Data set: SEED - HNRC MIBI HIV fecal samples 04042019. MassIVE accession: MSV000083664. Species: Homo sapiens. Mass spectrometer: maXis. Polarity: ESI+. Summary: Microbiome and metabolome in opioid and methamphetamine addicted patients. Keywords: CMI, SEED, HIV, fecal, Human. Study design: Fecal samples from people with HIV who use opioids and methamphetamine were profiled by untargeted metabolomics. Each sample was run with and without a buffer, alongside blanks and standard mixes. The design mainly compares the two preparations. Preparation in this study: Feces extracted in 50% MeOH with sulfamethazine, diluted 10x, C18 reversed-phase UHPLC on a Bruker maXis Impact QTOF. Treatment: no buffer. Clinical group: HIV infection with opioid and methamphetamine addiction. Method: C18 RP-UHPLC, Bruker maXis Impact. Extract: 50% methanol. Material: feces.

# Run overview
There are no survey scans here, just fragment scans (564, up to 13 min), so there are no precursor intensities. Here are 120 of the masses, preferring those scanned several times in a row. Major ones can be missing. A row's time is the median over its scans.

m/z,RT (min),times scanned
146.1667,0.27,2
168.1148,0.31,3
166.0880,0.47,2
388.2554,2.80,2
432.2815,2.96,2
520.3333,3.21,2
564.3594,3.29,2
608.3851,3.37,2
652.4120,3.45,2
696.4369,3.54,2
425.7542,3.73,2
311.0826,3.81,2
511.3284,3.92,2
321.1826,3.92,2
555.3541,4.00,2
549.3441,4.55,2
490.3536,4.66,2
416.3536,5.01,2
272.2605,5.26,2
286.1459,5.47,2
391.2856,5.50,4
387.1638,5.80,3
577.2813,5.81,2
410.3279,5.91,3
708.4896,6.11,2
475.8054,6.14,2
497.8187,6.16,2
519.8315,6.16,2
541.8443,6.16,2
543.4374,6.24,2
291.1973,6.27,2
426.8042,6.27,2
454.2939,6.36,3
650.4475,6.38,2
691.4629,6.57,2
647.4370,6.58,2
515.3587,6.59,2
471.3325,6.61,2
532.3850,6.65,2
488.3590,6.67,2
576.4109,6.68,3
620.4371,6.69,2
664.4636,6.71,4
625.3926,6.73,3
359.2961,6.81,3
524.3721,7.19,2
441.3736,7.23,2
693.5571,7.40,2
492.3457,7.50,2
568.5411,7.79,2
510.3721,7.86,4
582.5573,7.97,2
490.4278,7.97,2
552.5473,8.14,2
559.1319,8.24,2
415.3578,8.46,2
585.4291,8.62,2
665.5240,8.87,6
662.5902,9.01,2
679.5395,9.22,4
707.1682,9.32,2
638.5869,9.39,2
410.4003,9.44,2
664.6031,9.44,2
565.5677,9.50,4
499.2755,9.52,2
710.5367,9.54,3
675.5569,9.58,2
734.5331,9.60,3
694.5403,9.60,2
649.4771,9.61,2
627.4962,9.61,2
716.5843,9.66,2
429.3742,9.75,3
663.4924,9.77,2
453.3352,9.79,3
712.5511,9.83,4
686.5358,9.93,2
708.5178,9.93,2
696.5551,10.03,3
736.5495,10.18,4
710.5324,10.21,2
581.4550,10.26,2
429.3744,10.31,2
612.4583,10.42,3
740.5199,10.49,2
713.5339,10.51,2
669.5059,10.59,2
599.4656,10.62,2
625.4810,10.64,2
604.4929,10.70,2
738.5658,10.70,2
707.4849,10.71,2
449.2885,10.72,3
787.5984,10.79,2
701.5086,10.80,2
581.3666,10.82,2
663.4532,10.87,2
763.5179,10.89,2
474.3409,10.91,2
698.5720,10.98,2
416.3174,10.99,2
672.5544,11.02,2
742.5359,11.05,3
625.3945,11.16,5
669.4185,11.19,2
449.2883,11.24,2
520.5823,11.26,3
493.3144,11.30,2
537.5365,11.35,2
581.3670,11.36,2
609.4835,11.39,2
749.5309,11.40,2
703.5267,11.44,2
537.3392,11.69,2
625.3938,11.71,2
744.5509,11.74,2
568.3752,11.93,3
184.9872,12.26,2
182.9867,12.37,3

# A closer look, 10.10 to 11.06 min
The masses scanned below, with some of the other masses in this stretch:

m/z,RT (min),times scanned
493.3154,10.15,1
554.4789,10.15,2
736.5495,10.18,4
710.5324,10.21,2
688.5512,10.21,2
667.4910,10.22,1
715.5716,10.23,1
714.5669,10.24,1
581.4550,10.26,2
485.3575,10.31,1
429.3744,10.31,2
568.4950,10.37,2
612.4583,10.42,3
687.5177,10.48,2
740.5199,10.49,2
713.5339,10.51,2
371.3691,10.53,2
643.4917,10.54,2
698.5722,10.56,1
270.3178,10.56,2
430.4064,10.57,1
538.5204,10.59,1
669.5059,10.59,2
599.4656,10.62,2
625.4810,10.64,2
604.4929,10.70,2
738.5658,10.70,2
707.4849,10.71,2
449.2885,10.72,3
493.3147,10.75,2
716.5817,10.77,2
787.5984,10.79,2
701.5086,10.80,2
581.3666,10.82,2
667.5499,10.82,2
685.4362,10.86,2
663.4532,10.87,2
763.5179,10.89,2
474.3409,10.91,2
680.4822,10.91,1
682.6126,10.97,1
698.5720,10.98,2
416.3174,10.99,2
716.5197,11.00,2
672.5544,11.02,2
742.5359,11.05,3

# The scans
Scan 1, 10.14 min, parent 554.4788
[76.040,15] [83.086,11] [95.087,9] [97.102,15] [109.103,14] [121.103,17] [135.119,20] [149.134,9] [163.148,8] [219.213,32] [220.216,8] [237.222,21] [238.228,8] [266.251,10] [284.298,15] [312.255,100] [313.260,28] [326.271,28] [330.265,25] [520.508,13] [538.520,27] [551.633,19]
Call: Tentatively CC(C)CCCCCCCCCCCC(=O)OC(CCCCCCCCCCC(C)C)CC(=O)NCC(=O)O or a related isomer (C33H63NO5, [M+H]+). Confidence 0.52. Class: Carboxylic acids and derivatives.
Assigned peaks:
m/z 76.040 C2H6NO2+
m/z 83.086 C6H11+
m/z 95.087 C7H11+
m/z 97.102 C7H13+
m/z 109.103 C8H13+
m/z 121.103 C9H13+
m/z 135.119 C10H15+
m/z 149.134 C11H17+
m/z 163.148 C12H19+
m/z 219.213 C16H27+
m/z 237.222 C16H29O+
m/z 266.251 C17H32NO+
m/z 284.298 C18H38NO+
m/z 312.255 C18H34NO3+
m/z 326.271 C19H36NO3+
m/z 330.265 C18H36NO4+
Chance of each structure for C33H63NO5 [M+H]+:
CC(C)CCCCCCCCCCCC(=O)OC(CCCCCCCCCCC(C)C)CC(=O)NCC(=O)O (0.10)
Topostin B-553, CCCCCCCCCCCCCC(CC(=O)NCC(=O)O)OC(=O)CCCCCCCCCCCC(C)C (0.08)
something else (0.82)

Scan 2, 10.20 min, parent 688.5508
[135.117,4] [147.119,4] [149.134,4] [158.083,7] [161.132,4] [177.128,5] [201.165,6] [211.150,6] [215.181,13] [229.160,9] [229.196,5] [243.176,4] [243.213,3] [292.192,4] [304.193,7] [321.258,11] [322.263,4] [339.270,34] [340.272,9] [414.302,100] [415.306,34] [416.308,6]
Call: C42H74NO6+; most likely C42H73NO6 as [M+H]+. No structure assigned. Confidence 0.96. Class: Steroids and steroid derivatives.
Assigned peaks:
m/z 135.117 C10H15+
m/z 158.083 C7H12NO3+
m/z 177.128 C12H17O+
m/z 201.165 C15H21+
m/z 211.150 C16H19+
m/z 215.181 C16H23+
m/z 229.160 C16H21O+
m/z 229.196 C17H25+
m/z 304.193 C18H26NO3+
m/z 321.258 C24H33+
m/z 339.270 C24H35O+
m/z 414.302 C26H40NO3+
Chance of each structure for C42H73NO6 [M+H]+:
CCCCCCCCCCCCCCCC(=O)OC1CCC2(C)C(CCC3C2CC(O)C2(C)C(C(C)CCC(=O)NCC(=O)O)CCC32)C1 (0.45)
something else (0.55)

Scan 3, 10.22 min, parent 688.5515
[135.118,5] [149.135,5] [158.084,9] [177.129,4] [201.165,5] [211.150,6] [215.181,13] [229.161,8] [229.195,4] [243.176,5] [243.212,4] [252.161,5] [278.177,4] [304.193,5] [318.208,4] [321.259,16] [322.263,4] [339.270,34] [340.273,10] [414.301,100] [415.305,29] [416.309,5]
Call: Ion formula C42H74NO6+; adduct and structure open. Confidence 0.96. Class: Steroids and steroid derivatives.
Assigned peaks:
m/z 135.118 C10H15+
m/z 149.135 C11H17+
m/z 158.084 C7H12NO3+
m/z 201.165 C15H21+
m/z 211.150 C16H19+
m/z 215.181 C16H23+
m/z 229.161 C16H21O+
m/z 229.195 C17H25+
m/z 243.176 C17H23O+
m/z 252.161 C14H22NO3+
m/z 278.177 C16H24NO3+
m/z 304.193 C18H26NO3+
m/z 321.259 C24H33+
m/z 339.270 C24H35O+

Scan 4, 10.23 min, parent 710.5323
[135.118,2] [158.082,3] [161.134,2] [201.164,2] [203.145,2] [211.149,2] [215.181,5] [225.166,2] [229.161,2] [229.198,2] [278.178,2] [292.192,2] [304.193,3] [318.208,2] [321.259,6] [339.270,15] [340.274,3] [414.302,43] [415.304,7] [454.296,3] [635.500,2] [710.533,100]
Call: Appears at about the same time as scan 2, and the two masses fit one molecule, C42H73NO6, as [M+H]+ there and [M+Na]+ here. Tentatively CCCCCCCCCCCCCCCC(=O)OC1CCC2(C)C(CCC3C2CC(O)C2(C)C(C(C)CCC(=O)NCC(=O)O)CCC32)C1 or a related isomer (C42H73NO6, [M+Na]+). Confidence 0.52. Class: Steroids and steroid derivatives. Another ion of the same compound would help confirm this.
Assigned peaks:
m/z 135.118 C10H15+
m/z 158.082 C7H12NO3+
m/z 161.134 C12H17+
m/z 225.166 C17H21+
m/z 229.161 C16H21O+
m/z 229.198 C17H25+
m/z 278.178 C16H24NO3+
m/z 454.296 C26H41NNaO4+
m/z 710.533 C42H73NNaO6+ (precursor)

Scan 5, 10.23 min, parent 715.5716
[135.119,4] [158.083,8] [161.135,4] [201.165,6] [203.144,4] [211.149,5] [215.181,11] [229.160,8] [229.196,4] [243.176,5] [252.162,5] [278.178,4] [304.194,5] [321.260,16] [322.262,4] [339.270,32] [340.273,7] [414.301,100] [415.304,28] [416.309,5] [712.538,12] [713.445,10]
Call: Ion formula C44H76NO6+; adduct and structure open. Confidence 0.91. Class: Steroids and steroid derivatives. What was isolated is the M+1 isotope of that ion.

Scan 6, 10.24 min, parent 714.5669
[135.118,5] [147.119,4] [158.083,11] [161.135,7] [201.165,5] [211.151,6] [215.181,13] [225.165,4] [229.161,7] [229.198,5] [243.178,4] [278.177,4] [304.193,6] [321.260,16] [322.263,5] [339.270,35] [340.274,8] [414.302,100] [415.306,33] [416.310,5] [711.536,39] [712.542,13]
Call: C44H76NO6+; most likely C44H75NO6 as [M+H]+. No structure assigned. Confidence 0.94. Class: Steroids and steroid derivatives.
Assigned peaks:
m/z 135.118 C10H15+
m/z 147.119 C11H15+
m/z 158.083 C7H12NO3+
m/z 161.135 C12H17+
m/z 201.165 C15H21+
m/z 211.151 C16H19+
m/z 215.181 C16H23+
m/z 225.165 C17H21+
m/z 229.161 C16H21O+
m/z 229.198 C17H25+
m/z 304.193 C18H26NO3+
m/z 321.260 C24H33+
m/z 339.270 C24H35O+
Chance of each structure for C44H75NO6 [M+H]+:
CCCCCCCCC=CCCCCCCCC(=O)OC1CCC2(C)C(CCC3C2CC(O)C2(C)C(C(C)CCC(=O)NCC(=O)O)CCC32)C1 (in silico) (0.14)
something else (0.86)

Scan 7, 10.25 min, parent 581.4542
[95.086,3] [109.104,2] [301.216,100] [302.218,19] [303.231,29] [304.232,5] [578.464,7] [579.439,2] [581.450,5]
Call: C36H62NaO4+; most likely C36H62O4 as [M+Na]+. No structure assigned. Confidence 0.96. Class: Fatty Acyls.
Assigned peaks:
m/z 301.216 C18H30NaO2+
m/z 303.231 C18H32NaO2+
Chance of each structure for C36H62O4 [M+Na]+:
FAHFA 18:2/18:2, CCCCCC=CCC=CCCCCCCCC(=O)OC(C=CCC=CCCCCC)CCCCCCC(=O)O (0.23)
CCCCCC=CCC=CCCCCCCCC(=O)OC(C=CC=CCCCCCCCC(=O)O)CCCCC (0.11)
something else (0.66)

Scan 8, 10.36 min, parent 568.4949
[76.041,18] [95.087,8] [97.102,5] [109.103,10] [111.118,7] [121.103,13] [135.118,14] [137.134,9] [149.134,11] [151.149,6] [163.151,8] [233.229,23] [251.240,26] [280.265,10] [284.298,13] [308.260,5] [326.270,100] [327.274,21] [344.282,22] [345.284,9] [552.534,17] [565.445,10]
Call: Tentatively CC(C)CCCCCCCCCCCC(=O)OC(CCCCCCCCCCCC(C)C)CC(=O)NCC(=O)O or a related isomer (C34H65NO5, [M+H]+). Confidence 0.52. Class: Carboxylic acids and derivatives.
Assigned peaks:
m/z 76.041 C2H6NO2+
m/z 95.087 C7H11+
m/z 97.102 C7H13+
m/z 109.103 C8H13+
m/z 111.118 C8H15+
m/z 121.103 C9H13+
m/z 135.118 C10H15+
m/z 137.134 C10H17+
m/z 149.134 C11H17+
m/z 151.149 C11H19+
m/z 163.151 C12H19+
m/z 233.229 C17H29+
m/z 251.240 C17H31O+
m/z 280.265 C18H34NO+
m/z 284.298 C18H38NO+
m/z 308.260 C19H34NO2+
m/z 326.270 C19H36NO3+
m/z 344.282 C19H38NO4+
Chance of each structure for C34H65NO5 [M+H]+:
CC(C)CCCCCCCCCCCC(=O)OC(CCCCCCCCCCCC(C)C)CC(=O)NCC(=O)O (0.41)
something else (0.59)

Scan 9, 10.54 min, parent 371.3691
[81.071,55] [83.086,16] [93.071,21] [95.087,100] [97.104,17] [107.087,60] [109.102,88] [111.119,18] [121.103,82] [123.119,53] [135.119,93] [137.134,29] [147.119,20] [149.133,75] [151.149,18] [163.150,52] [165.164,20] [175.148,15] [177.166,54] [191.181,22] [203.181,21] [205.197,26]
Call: Ion formula C27H47+; adduct and structure open. Confidence 1.00. Class: Steroids and steroid derivatives.
Assigned peaks:
m/z 81.071 C6H9+
m/z 83.086 C6H11+
m/z 93.071 C7H9+
m/z 95.087 C7H11+
m/z 97.104 C7H13+
m/z 107.087 C8H11+
m/z 109.102 C8H13+
m/z 111.119 C8H15+
m/z 121.103 C9H13+
m/z 135.119 C10H15+
m/z 137.134 C10H17+
m/z 147.119 C11H15+
m/z 149.133 C11H17+
m/z 151.149 C11H19+
m/z 163.150 C12H19+
m/z 165.164 C12H21+
m/z 177.166 C13H21+
m/z 191.181 C14H23+
m/z 203.181 C15H23+
m/z 205.197 C15H25+

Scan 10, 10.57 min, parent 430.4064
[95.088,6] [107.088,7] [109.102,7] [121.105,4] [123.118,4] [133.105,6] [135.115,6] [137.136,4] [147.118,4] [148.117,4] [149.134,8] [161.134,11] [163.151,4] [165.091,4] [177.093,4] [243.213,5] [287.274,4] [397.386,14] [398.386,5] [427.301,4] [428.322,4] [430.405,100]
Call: Best ion formula, uncertain: C29H52NO+.

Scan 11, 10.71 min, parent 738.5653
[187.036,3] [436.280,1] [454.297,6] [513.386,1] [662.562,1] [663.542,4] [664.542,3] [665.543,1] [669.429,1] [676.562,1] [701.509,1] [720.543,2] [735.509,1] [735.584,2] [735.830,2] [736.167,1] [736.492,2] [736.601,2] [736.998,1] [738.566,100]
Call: Tentatively CCCCCCCCCCCCCCCCCC(=O)OC1CCC2(C)C(CCC3C2CC(O)C2(C)C(C(C)CCC(=O)NCC(=O)O)CCC32)C1 or a related isomer (C44H77NO6, [M+Na]+). Confidence 0.56. Class: Steroids and steroid derivatives. Another ion of the same compound would help confirm this.
Assigned peaks:
m/z 454.297 C26H41NNaO4+
m/z 662.562 C44H72NO3+
m/z 664.542 C43H70NO4+
m/z 676.562 C41H74NO6+ (loss of C3H3Na)
m/z 738.566 C44H77NNaO6+ (precursor)

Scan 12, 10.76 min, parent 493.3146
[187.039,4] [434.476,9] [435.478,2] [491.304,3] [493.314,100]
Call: Ion formula C26H46NaO7+; adduct and structure open. Another ion of the same compound would help confirm this.

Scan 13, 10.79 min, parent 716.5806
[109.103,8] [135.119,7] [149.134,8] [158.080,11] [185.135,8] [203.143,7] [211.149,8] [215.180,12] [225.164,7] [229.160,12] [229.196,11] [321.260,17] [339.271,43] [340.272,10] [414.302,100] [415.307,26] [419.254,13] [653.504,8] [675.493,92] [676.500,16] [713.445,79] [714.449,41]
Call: Comes out with scan 11, and together they fit one molecule, C44H77NO6, as [M+Na]+ there and [M+H]+ here. Tentatively CCCCCCCCCCCCCCCCCC(=O)OC1CCC2(C)C(CCC3C2CC(O)C2(C)C(C(C)CCC(=O)NCC(=O)O)CCC32)C1 or a related isomer (C44H77NO6, [M+H]+). Much of the strong signal is not assigned to this ion.

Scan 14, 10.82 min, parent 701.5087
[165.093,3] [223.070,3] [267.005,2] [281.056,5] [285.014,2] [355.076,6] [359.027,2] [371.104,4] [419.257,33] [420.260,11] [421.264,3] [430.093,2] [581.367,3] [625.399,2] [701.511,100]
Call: Best ion formula, uncertain: C44H70NaO5+. This scan alone may not settle the call. Confidence 0.70.
Assigned peaks:
m/z 165.093 C10H13O2+
m/z 419.257 C26H36NaO3+
m/z 701.511 C44H70NaO5+ (precursor)

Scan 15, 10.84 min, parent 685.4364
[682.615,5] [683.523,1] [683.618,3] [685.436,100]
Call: Best ion formula, uncertain: C42H63NaO4P+. Another ion of the same compound would help confirm this.

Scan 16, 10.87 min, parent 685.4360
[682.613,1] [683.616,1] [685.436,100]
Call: Best ion formula, uncertain: C42H63NaO4P+. Another ion of the same compound would help confirm this.

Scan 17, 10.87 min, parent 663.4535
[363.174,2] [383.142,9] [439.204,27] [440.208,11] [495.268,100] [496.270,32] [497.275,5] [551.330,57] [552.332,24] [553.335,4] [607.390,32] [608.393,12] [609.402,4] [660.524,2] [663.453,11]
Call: Tris(2,4-di-tert-butylphenyl)phosphate, C42H63O4P, [M+H]+, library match (level 2). SMILES CC(C)(C)c1ccc(OP(=O)(Oc2ccc(C(C)(C)C)cc2C(C)(C)C)Oc2ccc(C(C)(C)C)cc2C(C)(C)C)c(C(C)(C)C)c1. Compound class: Organic phosphoric acids and derivatives.
Assigned peaks:
m/z 383.142 C22H24O4P+
m/z 439.204 C26H32O4P+
m/z 495.268 C30H40O4P+
m/z 551.330 C34H48O4P+
m/z 663.453 C42H64O4P+ (precursor)

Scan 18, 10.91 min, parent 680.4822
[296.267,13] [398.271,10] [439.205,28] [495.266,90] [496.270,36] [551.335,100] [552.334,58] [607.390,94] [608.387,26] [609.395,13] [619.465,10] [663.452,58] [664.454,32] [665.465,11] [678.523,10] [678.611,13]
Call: Appears at about the same time as scan 17, and the two masses fit one molecule, C42H63O4P, as [M+H]+ there and [M+NH4]+ here. So this ion is probably C42H67NO4P+.
Assigned peaks:
m/z 439.205 C26H32O4P+
m/z 495.266 C30H40O4P+
m/z 551.335 C34H48O4P+
m/z 552.334 C33H47NO4P+
m/z 608.387 C37H55NO4P+ (loss of C5H12)
m/z 664.454 C41H63NO4P+ (loss of CH4)

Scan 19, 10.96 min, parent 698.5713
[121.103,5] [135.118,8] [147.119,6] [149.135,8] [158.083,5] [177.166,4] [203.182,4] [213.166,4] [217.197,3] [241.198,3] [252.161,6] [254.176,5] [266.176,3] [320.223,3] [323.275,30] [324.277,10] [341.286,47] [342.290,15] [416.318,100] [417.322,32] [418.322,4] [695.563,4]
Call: Tentatively CCCCCCCCC=CCCCCCCCC(=O)OC1CCC2(C)C(CCC3C2CCC2(C)C(C(C)CCC(=O)NCC(=O)O)CCC32)C1 or a related isomer (C44H75NO5, [M+H]+). Confidence 0.64. Class: Steroids and steroid derivatives.
Assigned peaks:
m/z 121.103 C9H13+
m/z 135.118 C10H15+
m/z 147.119 C11H15+
m/z 149.135 C11H17+
m/z 158.083 C7H12NO3+
m/z 252.161 C14H22NO3+
m/z 254.176 C14H24NO3+
m/z 323.275 C24H35+
m/z 341.286 C24H37O+
m/z 416.318 C26H42NO3+

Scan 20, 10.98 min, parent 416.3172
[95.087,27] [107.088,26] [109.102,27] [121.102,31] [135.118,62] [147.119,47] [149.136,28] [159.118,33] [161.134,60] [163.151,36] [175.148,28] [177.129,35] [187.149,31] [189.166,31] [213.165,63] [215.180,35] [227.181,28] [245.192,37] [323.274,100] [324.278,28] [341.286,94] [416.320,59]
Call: Ion formula C26H42NO3+; adduct and structure open. Confidence 1.00. Class: Steroids and steroid derivatives.
Assigned peaks:
m/z 95.087 C7H11+
m/z 107.088 C8H11+
m/z 109.102 C8H13+
m/z 121.102 C9H13+
m/z 135.118 C10H15+
m/z 147.119 C11H15+
m/z 159.118 C12H15+
m/z 161.134 C12H17+
m/z 163.151 C12H19+
m/z 177.129 C12H17O+
m/z 187.149 C14H19+
m/z 189.166 C14H21+
m/z 213.165 C16H21+
m/z 215.180 C16H23+
m/z 227.181 C17H23+
m/z 245.192 C17H25O+
m/z 323.274 C24H35+ (loss of C2H7NO3)
m/z 341.286 C24H37O+ (loss of C2H5NO2)
m/z 416.320 C26H42NO3+ (precursor)

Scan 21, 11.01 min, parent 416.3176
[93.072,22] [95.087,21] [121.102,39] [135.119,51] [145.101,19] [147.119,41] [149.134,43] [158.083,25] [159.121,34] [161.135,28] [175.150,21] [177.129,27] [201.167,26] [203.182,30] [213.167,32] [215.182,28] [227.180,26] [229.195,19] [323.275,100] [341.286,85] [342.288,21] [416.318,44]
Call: Ion formula C26H42NO3+; adduct and structure open. Confidence 1.00. Class: Steroids and steroid derivatives.
Assigned peaks:
m/z 93.072 C7H9+
m/z 95.087 C7H11+
m/z 121.102 C9H13+
m/z 135.119 C10H15+
m/z 145.101 C11H13+
m/z 147.119 C11H15+
m/z 149.134 C11H17+
m/z 158.083 C7H12NO3+
m/z 161.135 C12H17+
m/z 175.150 C13H19+
m/z 177.129 C12H17O+
m/z 201.167 C15H21+
m/z 203.182 C15H23+
m/z 213.167 C16H21+
m/z 215.182 C16H23+
m/z 227.180 C17H23+
m/z 229.195 C17H25+
m/z 323.275 C24H35+ (loss of C2H7NO3)
m/z 341.286 C24H37O+ (loss of C2H5NO2)
m/z 416.318 C26H42NO3+ (precursor)

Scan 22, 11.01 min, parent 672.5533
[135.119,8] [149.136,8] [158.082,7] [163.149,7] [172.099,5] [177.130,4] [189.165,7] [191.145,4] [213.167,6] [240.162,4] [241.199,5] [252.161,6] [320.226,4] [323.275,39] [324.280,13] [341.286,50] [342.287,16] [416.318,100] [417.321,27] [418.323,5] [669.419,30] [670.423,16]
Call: Tentatively CCCCCCCCCCCCCCCC(=O)OC1CCC2(C)C(CCC3C2CCC2(C)C(C(C)CCC(=O)NCC(=O)O)CCC32)C1 or a related isomer (C42H73NO5, [M+H]+). Confidence 0.54. Class: Steroids and steroid derivatives.
Assigned peaks:
m/z 135.119 C10H15+
m/z 158.082 C7H12NO3+
m/z 163.149 C12H19+
m/z 172.099 C8H14NO3+
m/z 177.130 C12H17O+
m/z 189.165 C14H21+
m/z 213.167 C16H21+
m/z 240.162 C13H22NO3+
m/z 241.199 C18H25+
m/z 252.161 C14H22NO3+
m/z 323.275 C24H35+
m/z 341.286 C24H37O+
m/z 416.318 C26H42NO3+

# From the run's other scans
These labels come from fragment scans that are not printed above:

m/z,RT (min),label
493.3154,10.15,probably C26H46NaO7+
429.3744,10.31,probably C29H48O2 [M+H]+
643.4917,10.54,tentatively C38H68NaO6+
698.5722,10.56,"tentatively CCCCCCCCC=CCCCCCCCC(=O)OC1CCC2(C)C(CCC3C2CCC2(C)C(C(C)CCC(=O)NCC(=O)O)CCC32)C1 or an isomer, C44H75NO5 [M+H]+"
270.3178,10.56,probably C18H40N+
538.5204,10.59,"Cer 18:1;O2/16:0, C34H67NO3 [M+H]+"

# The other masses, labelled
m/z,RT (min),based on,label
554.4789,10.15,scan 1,"tentatively CC(C)CCCCCCCCCCCC(=O)OC(CCCCCCCCCCC(C)C)CC(=O)NCC(=O)O or an isomer, C33H63NO5 [M+H]+"
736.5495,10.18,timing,probably [M+Na]+ of the molecule that gives 714.5669 (C44H75NO6)
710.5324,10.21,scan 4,"tentatively CCCCCCCCCCCCCCCC(=O)OC1CCC2(C)C(CCC3C2CC(O)C2(C)C(C(C)CCC(=O)NCC(=O)O)CCC32)C1 or an isomer, C42H73NO6 [M+Na]+"
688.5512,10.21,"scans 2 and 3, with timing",probably [M+H]+ of the molecule that gives 710.5324 (C42H73NO6)
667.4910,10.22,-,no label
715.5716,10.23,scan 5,perhaps an isotope peak of C44H76NO6+
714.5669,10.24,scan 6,probably C44H75NO6 [M+H]+
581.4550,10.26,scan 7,probably C36H62O4 [M+Na]+
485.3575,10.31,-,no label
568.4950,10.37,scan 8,"tentatively CC(C)CCCCCCCCCCCC(=O)OC(CCCCCCCCCCCC(C)C)CC(=O)NCC(=O)O or an isomer, C34H65NO5 [M+H]+"
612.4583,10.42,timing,probably [M+2Na-H]+ of the molecule that gives 568.4950 (C34H65NO5)
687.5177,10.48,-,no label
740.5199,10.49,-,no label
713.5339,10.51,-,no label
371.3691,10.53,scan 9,C27H47+
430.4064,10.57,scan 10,tentatively C29H52NO+
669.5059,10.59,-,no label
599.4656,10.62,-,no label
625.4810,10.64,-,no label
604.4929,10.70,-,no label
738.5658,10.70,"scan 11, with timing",probably [M+Na]+ of the molecule that gives 716.5817 (C44H77NO6)
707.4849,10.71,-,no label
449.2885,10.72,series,"probably a PEG-type polymer or detergent, one of a series 44.026 Da apart in neutral mass"
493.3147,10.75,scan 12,"probably C26H46NaO7+, in a PEG-type series, so probably a contaminant"
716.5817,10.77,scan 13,"tentatively CCCCCCCCCCCCCCCCCC(=O)OC1CCC2(C)C(CCC3C2CC(O)C2(C)C(C(C)CCC(=O)NCC(=O)O)CCC32)C1 or an isomer, C44H77NO6 [M+H]+ (the spectrum may be mixed)"
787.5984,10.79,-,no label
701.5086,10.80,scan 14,tentatively C44H70NaO5+
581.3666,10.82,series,"probably a PEG-type polymer or detergent, one of a series 44.026 Da apart in neutral mass"
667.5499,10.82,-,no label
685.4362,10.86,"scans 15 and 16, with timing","probably [M+Na]+ of the molecule that gives 663.4532 (putatively Tris(2,4-di-tert-butylphenyl)phosphate), usually a lab contaminant"
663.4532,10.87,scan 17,"putatively Tris(2,4-di-tert-butylphenyl)phosphate, C42H63O4P [M+H]+, usually a lab contaminant"
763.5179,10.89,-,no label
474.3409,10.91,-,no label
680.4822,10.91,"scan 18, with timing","probably [M+NH4]+ of the molecule that gives 663.4532 (putatively Tris(2,4-di-tert-butylphenyl)phosphate), usually a lab contaminant"
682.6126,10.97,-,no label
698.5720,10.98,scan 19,"tentatively CCCCCCCCC=CCCCCCCCC(=O)OC1CCC2(C)C(CCC3C2CCC2(C)C(C(C)CCC(=O)NCC(=O)O)CCC32)C1 or an isomer, C44H75NO5 [M+H]+"
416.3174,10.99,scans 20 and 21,C26H42NO3+
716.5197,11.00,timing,probably [M+2Na-H]+ of the molecule that gives 672.5544 (C42H73NO5)
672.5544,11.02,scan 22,"tentatively CCCCCCCCCCCCCCCC(=O)OC1CCC2(C)C(CCC3C2CCC2(C)C(C(C)CCC(=O)NCC(=O)O)CCC32)C1 or an isomer, C42H73NO5 [M+H]+"
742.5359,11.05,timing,probably [M+2Na-H]+ of the molecule that gives 698.5720 (C44H75NO5)

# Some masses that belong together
- At 10.21 min, 2 masses probably come from one molecule, tentatively CCCCCCCCCCCCCCCC(=O)OC1CCC2(C)C(CCC3C2CC(O)C2(C)C(C(C)CCC(=O)NCC(=O)O)CCC32)C1 or an isomer (C42H73NO6): 710.5324 [M+Na]+ and 688.5512 [M+H]+.
- At 10.24 min, 2 masses probably come from one molecule, C44H75NO6: 714.5669 [M+H]+ and 736.5495 [M+Na]+.
- At 10.37 min, 2 masses probably come from one molecule, tentatively CC(C)CCCCCCCCCCCC(=O)OC(CCCCCCCCCCCC(C)C)CC(=O)NCC(=O)O or an isomer (C34H65NO5): 568.4950 [M+H]+ and 612.4583 [M+2Na-H]+.
- At 10.77 min, 2 masses probably come from one molecule, tentatively CCCCCCCCCCCCCCCCCC(=O)OC1CCC2(C)C(CCC3C2CC(O)C2(C)C(C(C)CCC(=O)NCC(=O)O)CCC32)C1 or an isomer (C44H77NO6): 716.5817 [M+H]+ and 738.5658 [M+Na]+.
- At 10.87 min, 3 masses probably come from one molecule, putatively Tris(2,4-di-tert-butylphenyl)phosphate (C42H63O4P), usually a lab contaminant: 663.4532 [M+H]+, 685.4362 [M+Na]+ and 680.4822 [M+NH4]+.
- At 10.98 min, 2 masses probably come from one molecule, tentatively CCCCCCCCC=CCCCCCCCC(=O)OC1CCC2(C)C(CCC3C2CCC2(C)C(C(C)CCC(=O)NCC(=O)O)CCC32)C1 or an isomer (C44H75NO5): 698.5720 [M+H]+ and 742.5359 [M+2Na-H]+.
- At 11.02 min, 2 masses probably come from one molecule, tentatively CCCCCCCCCCCCCCCC(=O)OC1CCC2(C)C(CCC3C2CCC2(C)C(C(C)CCC(=O)NCC(=O)O)CCC32)C1 or an isomer (C42H73NO5): 672.5544 [M+H]+ and 716.5197 [M+2Na-H]+.